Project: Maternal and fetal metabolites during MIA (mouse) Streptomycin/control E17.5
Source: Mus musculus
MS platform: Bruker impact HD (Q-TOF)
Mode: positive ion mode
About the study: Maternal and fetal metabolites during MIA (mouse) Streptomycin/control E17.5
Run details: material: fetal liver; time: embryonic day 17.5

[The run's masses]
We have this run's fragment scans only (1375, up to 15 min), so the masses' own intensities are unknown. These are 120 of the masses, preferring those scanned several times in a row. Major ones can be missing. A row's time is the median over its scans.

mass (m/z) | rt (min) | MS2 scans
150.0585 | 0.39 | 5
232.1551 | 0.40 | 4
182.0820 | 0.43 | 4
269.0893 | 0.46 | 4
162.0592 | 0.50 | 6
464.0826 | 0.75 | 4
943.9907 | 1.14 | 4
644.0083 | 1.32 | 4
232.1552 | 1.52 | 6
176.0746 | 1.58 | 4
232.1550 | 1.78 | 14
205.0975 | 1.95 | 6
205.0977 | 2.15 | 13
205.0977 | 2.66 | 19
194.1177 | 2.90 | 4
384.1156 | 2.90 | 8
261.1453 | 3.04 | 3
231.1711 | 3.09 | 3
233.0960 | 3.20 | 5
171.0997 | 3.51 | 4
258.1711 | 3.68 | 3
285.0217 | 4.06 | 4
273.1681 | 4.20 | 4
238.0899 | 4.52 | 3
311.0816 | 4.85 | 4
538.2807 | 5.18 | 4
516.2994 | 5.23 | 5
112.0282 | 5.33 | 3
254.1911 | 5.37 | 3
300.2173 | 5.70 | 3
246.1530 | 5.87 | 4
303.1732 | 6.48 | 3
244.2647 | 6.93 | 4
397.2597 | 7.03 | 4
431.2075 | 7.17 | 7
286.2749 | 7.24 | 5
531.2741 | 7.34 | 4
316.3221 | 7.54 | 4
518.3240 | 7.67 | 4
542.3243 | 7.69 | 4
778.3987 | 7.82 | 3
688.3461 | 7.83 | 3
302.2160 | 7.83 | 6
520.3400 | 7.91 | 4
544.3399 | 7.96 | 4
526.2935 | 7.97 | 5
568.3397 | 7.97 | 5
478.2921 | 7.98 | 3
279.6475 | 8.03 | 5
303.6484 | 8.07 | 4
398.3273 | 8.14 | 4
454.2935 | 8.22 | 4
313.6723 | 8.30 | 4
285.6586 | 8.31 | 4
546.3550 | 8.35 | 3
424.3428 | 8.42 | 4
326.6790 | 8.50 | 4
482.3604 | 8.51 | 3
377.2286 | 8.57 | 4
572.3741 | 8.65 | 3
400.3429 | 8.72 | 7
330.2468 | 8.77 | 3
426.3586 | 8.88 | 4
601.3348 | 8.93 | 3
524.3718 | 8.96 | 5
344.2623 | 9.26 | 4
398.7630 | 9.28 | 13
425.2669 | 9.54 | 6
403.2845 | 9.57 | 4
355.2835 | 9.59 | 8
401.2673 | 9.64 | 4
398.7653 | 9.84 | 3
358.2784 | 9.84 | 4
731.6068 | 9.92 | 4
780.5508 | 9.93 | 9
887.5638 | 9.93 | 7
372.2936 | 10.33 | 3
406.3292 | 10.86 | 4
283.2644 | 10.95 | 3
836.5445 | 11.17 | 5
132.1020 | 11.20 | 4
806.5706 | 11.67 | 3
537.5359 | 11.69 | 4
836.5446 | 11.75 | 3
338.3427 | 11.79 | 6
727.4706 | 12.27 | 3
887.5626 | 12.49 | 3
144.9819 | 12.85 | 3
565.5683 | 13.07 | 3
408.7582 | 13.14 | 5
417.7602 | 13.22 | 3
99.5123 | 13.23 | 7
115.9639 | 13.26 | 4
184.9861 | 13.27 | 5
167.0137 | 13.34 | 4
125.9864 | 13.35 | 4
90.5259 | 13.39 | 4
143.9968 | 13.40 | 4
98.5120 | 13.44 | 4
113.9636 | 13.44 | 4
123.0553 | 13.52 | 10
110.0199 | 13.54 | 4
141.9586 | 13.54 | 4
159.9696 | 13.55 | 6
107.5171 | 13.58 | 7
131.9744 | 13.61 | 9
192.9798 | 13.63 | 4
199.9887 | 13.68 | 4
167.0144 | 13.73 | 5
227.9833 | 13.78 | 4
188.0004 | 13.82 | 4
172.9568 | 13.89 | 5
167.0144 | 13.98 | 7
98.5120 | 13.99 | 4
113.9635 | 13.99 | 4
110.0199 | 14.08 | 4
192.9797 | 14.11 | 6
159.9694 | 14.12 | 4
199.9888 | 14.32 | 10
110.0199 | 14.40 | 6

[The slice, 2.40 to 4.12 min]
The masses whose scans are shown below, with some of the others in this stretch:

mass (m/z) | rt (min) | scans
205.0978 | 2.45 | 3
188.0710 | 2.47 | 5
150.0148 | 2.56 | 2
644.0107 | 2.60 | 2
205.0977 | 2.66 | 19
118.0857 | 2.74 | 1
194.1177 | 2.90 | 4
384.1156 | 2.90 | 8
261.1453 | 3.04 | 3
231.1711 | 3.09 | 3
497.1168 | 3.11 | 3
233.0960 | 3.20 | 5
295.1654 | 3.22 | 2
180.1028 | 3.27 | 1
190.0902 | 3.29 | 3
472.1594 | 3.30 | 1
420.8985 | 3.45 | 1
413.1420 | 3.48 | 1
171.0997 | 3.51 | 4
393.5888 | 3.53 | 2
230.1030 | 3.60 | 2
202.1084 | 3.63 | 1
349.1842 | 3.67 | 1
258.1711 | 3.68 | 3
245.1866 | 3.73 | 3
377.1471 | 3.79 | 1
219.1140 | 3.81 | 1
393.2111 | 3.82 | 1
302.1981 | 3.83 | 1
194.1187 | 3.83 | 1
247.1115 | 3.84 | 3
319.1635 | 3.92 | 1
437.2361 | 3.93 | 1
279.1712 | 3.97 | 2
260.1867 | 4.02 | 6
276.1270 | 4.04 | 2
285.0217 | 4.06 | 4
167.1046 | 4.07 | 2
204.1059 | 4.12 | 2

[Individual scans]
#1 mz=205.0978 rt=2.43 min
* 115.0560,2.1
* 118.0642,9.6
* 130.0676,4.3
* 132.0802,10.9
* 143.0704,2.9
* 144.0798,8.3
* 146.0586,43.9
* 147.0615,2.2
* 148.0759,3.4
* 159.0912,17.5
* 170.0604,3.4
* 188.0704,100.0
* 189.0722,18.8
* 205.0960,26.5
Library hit: Tryptophan; C11H12N2O2; [M+H]+; NC(Cc1c[nH]c2ccccc12)C(=O)O. The isomer O=C(O)CNCc1c[nH]c2ccccc12 fits about as well.
Assigned peaks:
  118.0642 C8H8N+ loss of C3H5NO2
  132.0802 C9H10N+ loss of C2H3NO2
  144.0798 C10H10N+ loss of CH3NO2
  159.0912 C10H11N2+ loss of CH2O2
  170.0604 C11H8NO+ loss of H2O + NH3
  188.0704 C11H10NO2+ loss of NH3
  205.0960 precursor

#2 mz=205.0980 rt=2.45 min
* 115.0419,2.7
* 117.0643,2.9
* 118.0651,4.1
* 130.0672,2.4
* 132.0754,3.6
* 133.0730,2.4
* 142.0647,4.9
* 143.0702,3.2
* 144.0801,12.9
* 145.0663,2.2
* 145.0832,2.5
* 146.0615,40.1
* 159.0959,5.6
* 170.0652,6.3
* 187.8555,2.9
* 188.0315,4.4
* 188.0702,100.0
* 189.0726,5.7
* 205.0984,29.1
[M+H]+, C11H12N2O2, NC(Cc1c[nH]c2ccccc12)C(=O)O, Tryptophan [level 2] Ambiguous: O=C(O)CNCc1c[nH]c2ccccc12 fits too.
Assigned peaks:
  118.0651 C8H8N+ loss of C3H5NO2
  142.0647 C10H8N+ loss of CH5NO2
  144.0801 C10H10N+ loss of CH3NO2
  188.0702 C11H10NO2+ loss of NH3
  205.0984 precursor

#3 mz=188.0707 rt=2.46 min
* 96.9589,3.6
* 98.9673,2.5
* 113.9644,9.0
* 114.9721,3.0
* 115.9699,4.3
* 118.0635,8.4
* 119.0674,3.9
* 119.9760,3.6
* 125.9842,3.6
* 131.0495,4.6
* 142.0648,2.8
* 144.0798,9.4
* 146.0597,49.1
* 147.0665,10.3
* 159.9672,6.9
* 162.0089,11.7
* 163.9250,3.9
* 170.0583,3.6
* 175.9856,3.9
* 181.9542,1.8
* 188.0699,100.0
Elutes with scan 1, and the two masses fit one molecule, C11H12N2O2, as [M+H]+ there and [M+H-NH3]+ here. That would make the ion C11H10NO2+.
Assigned peaks:
  131.0495 C9H7O+ loss of C2H3NO
  142.0648 C10H8N+ loss of CH2O2
  144.0798 C10H10N+ loss of CO2
  146.0597 C9H8NO+ loss of C2H2O
  188.0699 precursor

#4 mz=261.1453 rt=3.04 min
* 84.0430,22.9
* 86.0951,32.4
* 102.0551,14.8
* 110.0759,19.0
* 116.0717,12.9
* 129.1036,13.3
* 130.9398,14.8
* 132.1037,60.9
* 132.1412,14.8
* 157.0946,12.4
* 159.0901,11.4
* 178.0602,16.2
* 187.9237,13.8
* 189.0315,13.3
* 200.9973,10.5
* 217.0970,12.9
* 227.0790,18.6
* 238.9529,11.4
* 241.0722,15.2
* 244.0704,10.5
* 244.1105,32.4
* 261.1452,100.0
Ion formula C11H21N2O5+; adduct and structure open. A better scan would help confirm this.

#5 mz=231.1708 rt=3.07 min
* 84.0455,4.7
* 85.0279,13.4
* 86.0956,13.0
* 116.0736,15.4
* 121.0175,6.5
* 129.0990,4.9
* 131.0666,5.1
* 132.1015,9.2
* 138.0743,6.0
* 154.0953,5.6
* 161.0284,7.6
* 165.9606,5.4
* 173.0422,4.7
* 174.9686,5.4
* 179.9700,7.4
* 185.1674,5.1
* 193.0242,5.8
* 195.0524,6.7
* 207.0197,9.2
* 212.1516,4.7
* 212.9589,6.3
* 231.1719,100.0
Best ion formula, uncertain: C11H23N2O3+.

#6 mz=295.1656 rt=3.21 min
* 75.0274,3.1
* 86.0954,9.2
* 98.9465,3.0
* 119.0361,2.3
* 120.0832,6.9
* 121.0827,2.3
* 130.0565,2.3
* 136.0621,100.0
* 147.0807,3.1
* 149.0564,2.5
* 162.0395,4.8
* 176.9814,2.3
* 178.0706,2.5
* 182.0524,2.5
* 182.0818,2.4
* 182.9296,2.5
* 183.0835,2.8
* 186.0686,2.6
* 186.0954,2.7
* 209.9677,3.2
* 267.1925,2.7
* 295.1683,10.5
Likely formula C15H22N2O4 ([M+H]+, ion C15H23N2O4+). A better scan would help confirm this. (p = 0.75).
Assigned peaks:
  86.0954 C5H12N+
  295.1683 precursor

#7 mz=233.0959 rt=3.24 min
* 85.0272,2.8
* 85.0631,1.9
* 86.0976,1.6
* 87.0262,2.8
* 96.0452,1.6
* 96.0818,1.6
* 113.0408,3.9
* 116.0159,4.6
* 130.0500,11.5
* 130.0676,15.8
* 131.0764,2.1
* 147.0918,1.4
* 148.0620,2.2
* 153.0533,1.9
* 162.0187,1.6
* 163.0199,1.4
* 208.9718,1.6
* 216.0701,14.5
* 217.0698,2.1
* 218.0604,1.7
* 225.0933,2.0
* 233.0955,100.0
Likely formula C9H16N2O3S ([M+H]+, ion C9H17N2O3S+). (p = 0.91).
Structure candidates for C9H16N2O3S [M+H]+, most likely first:
  6% C=CCCSCC(N)C(=O)NCC(=O)O (in silico)
  4% CC1(C)CSCC(C(=O)NCC(=O)O)N1 (in silico)
  90% not listed
Assigned peaks:
  85.0272 C4H5O2+
  86.0976 C5H12N+
  87.0262 C4H7S+
  96.0452 C5H6NO+
  96.0818 C6H10N+
  113.0408 C6H9S+
  116.0159 C4H6NOS+
  130.0500 C5H8NO3+
  130.0676 C6H12NS+
  147.0918 C9H11N2+
  153.0533 C8H9O3+
  216.0701 C9H14NO3S+ loss of NH3
  233.0955 precursor

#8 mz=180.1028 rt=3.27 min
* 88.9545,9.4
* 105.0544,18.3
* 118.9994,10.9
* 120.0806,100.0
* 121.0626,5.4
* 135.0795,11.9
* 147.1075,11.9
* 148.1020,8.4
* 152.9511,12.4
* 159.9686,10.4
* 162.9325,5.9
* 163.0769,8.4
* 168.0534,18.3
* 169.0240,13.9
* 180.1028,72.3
Likely formula C10H13NO2 ([M+H]+, ion C10H14NO2+). (p = 0.96).
Structure candidates for C10H13NO2 [M+H]+, most likely first:
  39% Methyl l-phenylalaninate, COC(=O)C(N)Cc1ccccc1
  61% not listed
Assigned peaks:
  120.0806 C8H10N+ loss of C2H4O2
  135.0795 C9H11O+ loss of CH3NO
  180.1028 precursor

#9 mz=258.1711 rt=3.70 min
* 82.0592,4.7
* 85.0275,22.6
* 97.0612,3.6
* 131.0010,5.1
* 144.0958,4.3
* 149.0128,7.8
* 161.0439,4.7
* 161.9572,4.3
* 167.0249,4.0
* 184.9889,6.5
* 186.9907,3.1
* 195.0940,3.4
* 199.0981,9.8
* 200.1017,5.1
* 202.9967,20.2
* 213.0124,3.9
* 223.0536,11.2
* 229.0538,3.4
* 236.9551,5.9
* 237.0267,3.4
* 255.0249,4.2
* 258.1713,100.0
Best ion formula, uncertain: C13H24NO4+. The call may need more than this one scan.

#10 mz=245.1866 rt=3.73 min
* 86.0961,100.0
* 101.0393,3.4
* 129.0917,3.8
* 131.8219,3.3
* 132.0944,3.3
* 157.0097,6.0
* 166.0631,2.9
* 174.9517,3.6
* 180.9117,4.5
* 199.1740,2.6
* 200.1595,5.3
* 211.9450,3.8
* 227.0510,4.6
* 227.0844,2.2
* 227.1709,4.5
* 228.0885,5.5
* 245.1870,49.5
Likely formula C12H24N2O3 ([M+H]+, ion C12H25N2O3+). (p = 0.81).
Assigned peaks:
  86.0961 C5H12N+
  245.1870 precursor

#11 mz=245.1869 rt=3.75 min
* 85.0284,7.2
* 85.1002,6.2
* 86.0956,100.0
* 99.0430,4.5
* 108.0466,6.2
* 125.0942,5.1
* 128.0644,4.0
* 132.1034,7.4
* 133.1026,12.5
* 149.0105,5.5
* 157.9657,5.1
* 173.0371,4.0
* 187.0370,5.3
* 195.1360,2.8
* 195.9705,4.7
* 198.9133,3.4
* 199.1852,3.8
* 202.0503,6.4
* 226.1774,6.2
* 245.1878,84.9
Likely formula C12H24N2O3 ([M+H]+, ion C12H25N2O3+). A better scan would help confirm this. (p = 0.75).
Assigned peaks:
  85.0284 C4H5O2+
  85.1002 C6H13+
  86.0956 C5H12N+
  99.0430 C5H7O2+
  245.1878 precursor

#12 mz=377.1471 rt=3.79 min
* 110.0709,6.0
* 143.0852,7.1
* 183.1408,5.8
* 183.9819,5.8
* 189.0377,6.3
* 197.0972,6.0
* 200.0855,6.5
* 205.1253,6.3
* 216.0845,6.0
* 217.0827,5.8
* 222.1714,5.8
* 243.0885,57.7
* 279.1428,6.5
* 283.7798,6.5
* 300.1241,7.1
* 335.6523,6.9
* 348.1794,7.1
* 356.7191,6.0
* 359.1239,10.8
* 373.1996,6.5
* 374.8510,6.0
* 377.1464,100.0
Tentatively Riboflavin, Cc1cc2nc3c(=O)[nH]c(=O)nc-3n(CC(O)C(O)C(O)CO)c2cc1C (C17H20N4O6, [M+H]+). (p = 0.58). Likely class: Pteridines and derivatives.
Structure candidates for C17H20N4O6 [M+H]+, most likely first:
  58% Riboflavin, Cc1cc2nc3c(=O)[nH]c(=O)nc-3n(CC(O)C(O)C(O)CO)c2cc1C
  6% Cc1ccc2c(nc3c(=O)[nH]c(=O)nc-3n2CC(O)C(O)C(O)CO)c1C
  36% not listed
Assigned peaks:
  110.0709 C5H8N3+
  143.0852 C11H11+
  197.0972 C14H13O+
  217.0827 C8H13N2O5+
  243.0885 C12H11N4O2+
  279.1428 C13H19N4O3+ loss of C4H2O3
  377.1464 precursor

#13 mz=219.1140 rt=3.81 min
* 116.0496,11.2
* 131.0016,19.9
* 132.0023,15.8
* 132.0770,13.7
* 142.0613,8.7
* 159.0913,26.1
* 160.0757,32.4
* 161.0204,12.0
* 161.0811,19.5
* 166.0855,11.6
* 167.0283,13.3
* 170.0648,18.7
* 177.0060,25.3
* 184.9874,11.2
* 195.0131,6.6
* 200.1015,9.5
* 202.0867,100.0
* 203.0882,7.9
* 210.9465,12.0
Likely formula C12H14N2O2 ([M+H]+, ion C12H15N2O2+). (p = 0.95).
Structure candidates for C12H14N2O2 [M+H]+, most likely first:
  25% 2-(1H-indol-3-ylmethylamino)propanoic acid, CC(NCc1c[nH]c2ccccc12)C(=O)O
  75% not listed
Assigned peaks:
  116.0496 C8H6N+
  159.0913 C10H11N2+ loss of C2H4O2
  160.0757 C10H10NO+ loss of C2H5NO
  166.0855 C9H12NO2+ loss of C3H3N
  202.0867 C12H12NO2+ loss of NH3

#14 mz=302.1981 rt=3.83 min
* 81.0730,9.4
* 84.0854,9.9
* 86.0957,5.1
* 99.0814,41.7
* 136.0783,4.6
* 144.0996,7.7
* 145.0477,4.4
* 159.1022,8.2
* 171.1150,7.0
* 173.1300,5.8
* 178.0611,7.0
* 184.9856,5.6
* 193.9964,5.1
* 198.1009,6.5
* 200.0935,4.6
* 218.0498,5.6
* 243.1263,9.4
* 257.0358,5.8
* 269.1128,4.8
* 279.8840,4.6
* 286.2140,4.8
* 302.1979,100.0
Best ion formula, uncertain: C15H28NO5+. A better scan would help confirm this.

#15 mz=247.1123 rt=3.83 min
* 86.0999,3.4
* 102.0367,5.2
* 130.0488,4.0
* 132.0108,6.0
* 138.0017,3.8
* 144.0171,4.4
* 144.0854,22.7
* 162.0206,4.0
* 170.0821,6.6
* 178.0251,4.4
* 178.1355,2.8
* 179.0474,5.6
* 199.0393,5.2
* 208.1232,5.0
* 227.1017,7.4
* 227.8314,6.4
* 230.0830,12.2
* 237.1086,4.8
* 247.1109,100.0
Likely formula C10H18N2O3S ([M+H]+, ion C10H19N2O3S+). A better scan would help confirm this. (p = 0.71).
Assigned peaks:
  102.0367 C4H8NS+
  130.0488 C5H8NO3+
  132.0108 C4H6NO2S+
  144.0854 C7H14NS+
  162.0206 C5H8NO3S+ loss of C5H11N
  170.0821 C8H12NO3+ loss of C2H7NS
  179.0474 C5H11N2O3S+ loss of C5H8
  230.0830 C10H16NO3S+ loss of NH3
  247.1109 precursor

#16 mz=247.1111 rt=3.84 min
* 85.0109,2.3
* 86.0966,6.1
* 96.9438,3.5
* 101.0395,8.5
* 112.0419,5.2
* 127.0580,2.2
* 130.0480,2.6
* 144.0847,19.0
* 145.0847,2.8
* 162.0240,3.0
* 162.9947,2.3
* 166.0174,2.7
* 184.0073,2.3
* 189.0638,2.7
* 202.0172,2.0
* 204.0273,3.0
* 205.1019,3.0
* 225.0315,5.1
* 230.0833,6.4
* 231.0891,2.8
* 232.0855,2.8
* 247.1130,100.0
Likely formula C10H18N2O3S ([M+H]+, ion C10H19N2O3S+). A better scan would help confirm this. (p = 0.75).
Assigned peaks:
  85.0109 C4H5S+
  86.0966 C5H12N+
  101.0395 C8H5+
  127.0580 C7H11S+
  144.0847 C7H14NS+
  145.0847 C7H13O3+
  205.1019 C8H17N2O2S+ loss of C2H2O
  230.0833 C10H16NO3S+ loss of NH3
  247.1130 precursor

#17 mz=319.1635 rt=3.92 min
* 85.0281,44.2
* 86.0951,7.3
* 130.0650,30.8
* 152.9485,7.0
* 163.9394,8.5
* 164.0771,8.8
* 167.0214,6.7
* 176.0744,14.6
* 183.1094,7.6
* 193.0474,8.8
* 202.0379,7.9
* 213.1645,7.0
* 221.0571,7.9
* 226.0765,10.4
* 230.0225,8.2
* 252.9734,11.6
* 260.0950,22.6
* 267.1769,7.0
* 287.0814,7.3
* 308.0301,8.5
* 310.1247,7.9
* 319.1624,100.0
Best ion formula, uncertain: C17H23N2O4+. A better scan would help confirm this.

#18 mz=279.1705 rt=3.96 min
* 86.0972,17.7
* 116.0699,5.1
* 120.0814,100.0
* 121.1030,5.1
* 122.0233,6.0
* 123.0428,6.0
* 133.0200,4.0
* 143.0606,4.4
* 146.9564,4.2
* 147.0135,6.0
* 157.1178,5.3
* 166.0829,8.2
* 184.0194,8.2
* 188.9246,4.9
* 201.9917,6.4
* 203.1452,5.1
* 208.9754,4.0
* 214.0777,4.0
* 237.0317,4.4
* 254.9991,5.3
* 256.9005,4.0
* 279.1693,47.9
Likely formula C15H22N2O3 ([M+H]+, ion C15H23N2O3+). (p = 0.97).
Assigned peaks:
  86.0972 C5H12N+
  116.0699 C5H10NO2+
  120.0814 C8H10N+
  122.0233 C6H4NO2+
  123.0428 C7H7O2+
  143.0606 C9H7N2+
  279.1693 precursor

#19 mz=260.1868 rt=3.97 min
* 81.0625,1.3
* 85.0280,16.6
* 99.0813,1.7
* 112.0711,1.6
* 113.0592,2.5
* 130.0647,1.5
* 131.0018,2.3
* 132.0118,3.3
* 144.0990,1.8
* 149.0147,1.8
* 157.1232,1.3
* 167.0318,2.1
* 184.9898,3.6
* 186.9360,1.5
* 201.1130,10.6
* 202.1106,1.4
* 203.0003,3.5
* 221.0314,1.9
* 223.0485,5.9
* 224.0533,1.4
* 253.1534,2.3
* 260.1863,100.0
Best ion formula, uncertain: C13H26NO4+. (p = 0.83).
Assigned peaks:
  85.0280 C4H5O2+
  99.0813 C6H11O+
  113.0592 C6H9O2+
  130.0647 C9H8N+
  157.1232 C9H17O2+
  201.1130 C10H17O4+ loss of C3H9N
  260.1863 precursor

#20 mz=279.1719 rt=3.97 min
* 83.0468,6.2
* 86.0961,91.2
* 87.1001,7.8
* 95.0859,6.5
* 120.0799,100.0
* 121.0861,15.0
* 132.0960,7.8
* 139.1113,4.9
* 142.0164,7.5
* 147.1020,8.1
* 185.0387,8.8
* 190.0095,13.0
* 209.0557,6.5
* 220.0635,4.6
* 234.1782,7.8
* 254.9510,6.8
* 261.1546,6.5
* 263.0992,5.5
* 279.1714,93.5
[M+H]+ of C15H22N2O3; a weak lead is H-Phe-Leu-OH, CC(C)CC(NC(=O)C(N)Cc1ccccc1)C(=O)O or something close to it. (p = 0.51). Likely class: Carboxylic acids and derivatives.
Assigned peaks:
  86.0961 C5H12N+
  95.0859 C7H11+
  120.0799 C8H10N+
  139.1113 C9H15O+
  147.1020 C7H15O3+
  279.1714 precursor

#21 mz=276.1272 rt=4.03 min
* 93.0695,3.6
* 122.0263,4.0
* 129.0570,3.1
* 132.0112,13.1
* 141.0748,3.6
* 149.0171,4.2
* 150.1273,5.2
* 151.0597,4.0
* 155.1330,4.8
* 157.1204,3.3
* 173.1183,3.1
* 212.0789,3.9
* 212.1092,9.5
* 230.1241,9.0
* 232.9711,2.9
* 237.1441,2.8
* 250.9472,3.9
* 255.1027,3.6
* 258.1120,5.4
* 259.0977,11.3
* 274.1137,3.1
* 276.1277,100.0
Losses from the precursor: CH2O2 + H2O to 212.1092. Formula candidates: C12H22NO4S+ 0.35.

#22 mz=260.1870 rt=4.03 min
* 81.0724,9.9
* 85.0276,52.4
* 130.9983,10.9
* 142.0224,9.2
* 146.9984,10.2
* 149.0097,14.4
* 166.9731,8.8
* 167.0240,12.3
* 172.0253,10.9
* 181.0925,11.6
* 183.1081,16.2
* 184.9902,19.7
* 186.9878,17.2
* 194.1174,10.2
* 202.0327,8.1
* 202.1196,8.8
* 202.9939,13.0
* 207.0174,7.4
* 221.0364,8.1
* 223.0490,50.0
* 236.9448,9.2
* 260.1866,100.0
Ion formula C13H26NO4+; adduct and structure open. A better scan would help confirm this. Much of the strong signal is not assigned to this ion.

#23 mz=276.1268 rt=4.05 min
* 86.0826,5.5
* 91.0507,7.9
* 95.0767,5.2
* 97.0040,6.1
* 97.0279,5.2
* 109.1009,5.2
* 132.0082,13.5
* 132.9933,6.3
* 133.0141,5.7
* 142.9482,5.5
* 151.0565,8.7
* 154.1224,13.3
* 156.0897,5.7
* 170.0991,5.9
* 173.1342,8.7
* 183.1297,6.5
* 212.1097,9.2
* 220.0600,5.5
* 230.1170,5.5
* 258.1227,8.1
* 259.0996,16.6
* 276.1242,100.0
Losses from the precursor: NH3 to 259.0996, CH2O2 + H2O to 212.1097. Fragments with one fitting formula: 109.1009 C8H13+.

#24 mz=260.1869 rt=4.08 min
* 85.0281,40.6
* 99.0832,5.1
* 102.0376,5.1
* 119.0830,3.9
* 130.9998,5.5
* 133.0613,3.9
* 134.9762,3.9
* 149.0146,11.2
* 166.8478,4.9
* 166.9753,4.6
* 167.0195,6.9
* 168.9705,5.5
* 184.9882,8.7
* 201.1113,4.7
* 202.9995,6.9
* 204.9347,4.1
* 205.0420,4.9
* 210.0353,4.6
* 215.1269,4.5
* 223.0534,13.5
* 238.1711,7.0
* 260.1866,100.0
Ion formula C13H26NO4+; adduct and structure open. A better scan would help confirm this.

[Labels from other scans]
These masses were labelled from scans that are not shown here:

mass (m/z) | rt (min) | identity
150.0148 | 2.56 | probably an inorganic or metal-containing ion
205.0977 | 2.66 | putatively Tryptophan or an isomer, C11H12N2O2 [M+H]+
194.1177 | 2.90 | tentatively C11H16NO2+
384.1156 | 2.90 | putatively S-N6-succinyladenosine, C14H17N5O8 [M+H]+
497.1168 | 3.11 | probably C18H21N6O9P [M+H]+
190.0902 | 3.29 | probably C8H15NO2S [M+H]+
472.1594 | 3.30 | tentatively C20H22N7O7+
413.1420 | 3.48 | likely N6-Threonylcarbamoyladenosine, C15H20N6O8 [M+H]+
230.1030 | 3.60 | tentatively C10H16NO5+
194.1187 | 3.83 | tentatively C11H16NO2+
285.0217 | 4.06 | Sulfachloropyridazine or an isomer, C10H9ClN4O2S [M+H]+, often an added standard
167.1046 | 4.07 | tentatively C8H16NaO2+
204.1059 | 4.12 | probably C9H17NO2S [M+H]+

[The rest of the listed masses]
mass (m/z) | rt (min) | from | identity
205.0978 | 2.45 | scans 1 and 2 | putatively Tryptophan or an isomer, C11H12N2O2 [M+H]+
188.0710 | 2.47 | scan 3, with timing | probably [M+H-NH3]+ of the molecule that gives 205.0978 (putatively Tryptophan or an isomer)
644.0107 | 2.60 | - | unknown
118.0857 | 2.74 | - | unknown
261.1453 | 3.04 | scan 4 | probably C11H21N2O5+
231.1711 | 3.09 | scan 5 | tentatively C11H23N2O3+
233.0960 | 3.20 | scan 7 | probably C9H16N2O3S [M+H]+
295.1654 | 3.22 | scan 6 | probably C15H22N2O4 [M+H]+
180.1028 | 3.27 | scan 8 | probably C10H13NO2 [M+H]+
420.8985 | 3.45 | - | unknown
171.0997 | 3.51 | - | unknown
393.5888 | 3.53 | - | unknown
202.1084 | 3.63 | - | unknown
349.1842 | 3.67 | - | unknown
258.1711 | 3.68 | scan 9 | tentatively C13H24NO4+
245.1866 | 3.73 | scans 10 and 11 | probably C12H24N2O3 [M+H]+
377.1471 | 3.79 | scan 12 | tentatively Riboflavin, C17H20N4O6 [M+H]+
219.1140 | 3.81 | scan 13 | probably C12H14N2O2 [M+H]+
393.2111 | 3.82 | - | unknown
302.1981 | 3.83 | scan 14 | tentatively C15H28NO5+
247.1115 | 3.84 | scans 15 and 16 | probably C10H18N2O3S [M+H]+
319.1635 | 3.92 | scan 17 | tentatively C17H23N2O4+
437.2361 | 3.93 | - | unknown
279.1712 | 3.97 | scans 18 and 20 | tentatively H-Phe-Leu-OH or an isomer, C15H22N2O3 [M+H]+
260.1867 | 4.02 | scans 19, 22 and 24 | tentatively C13H26NO4+
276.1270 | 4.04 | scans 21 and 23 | unknown

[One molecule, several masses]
- At 2.45 min, 2 masses probably come from one molecule, putatively Tryptophan or an isomer (C11H12N2O2): 205.0978 [M+H]+ and 188.0710 [M+H-NH3]+.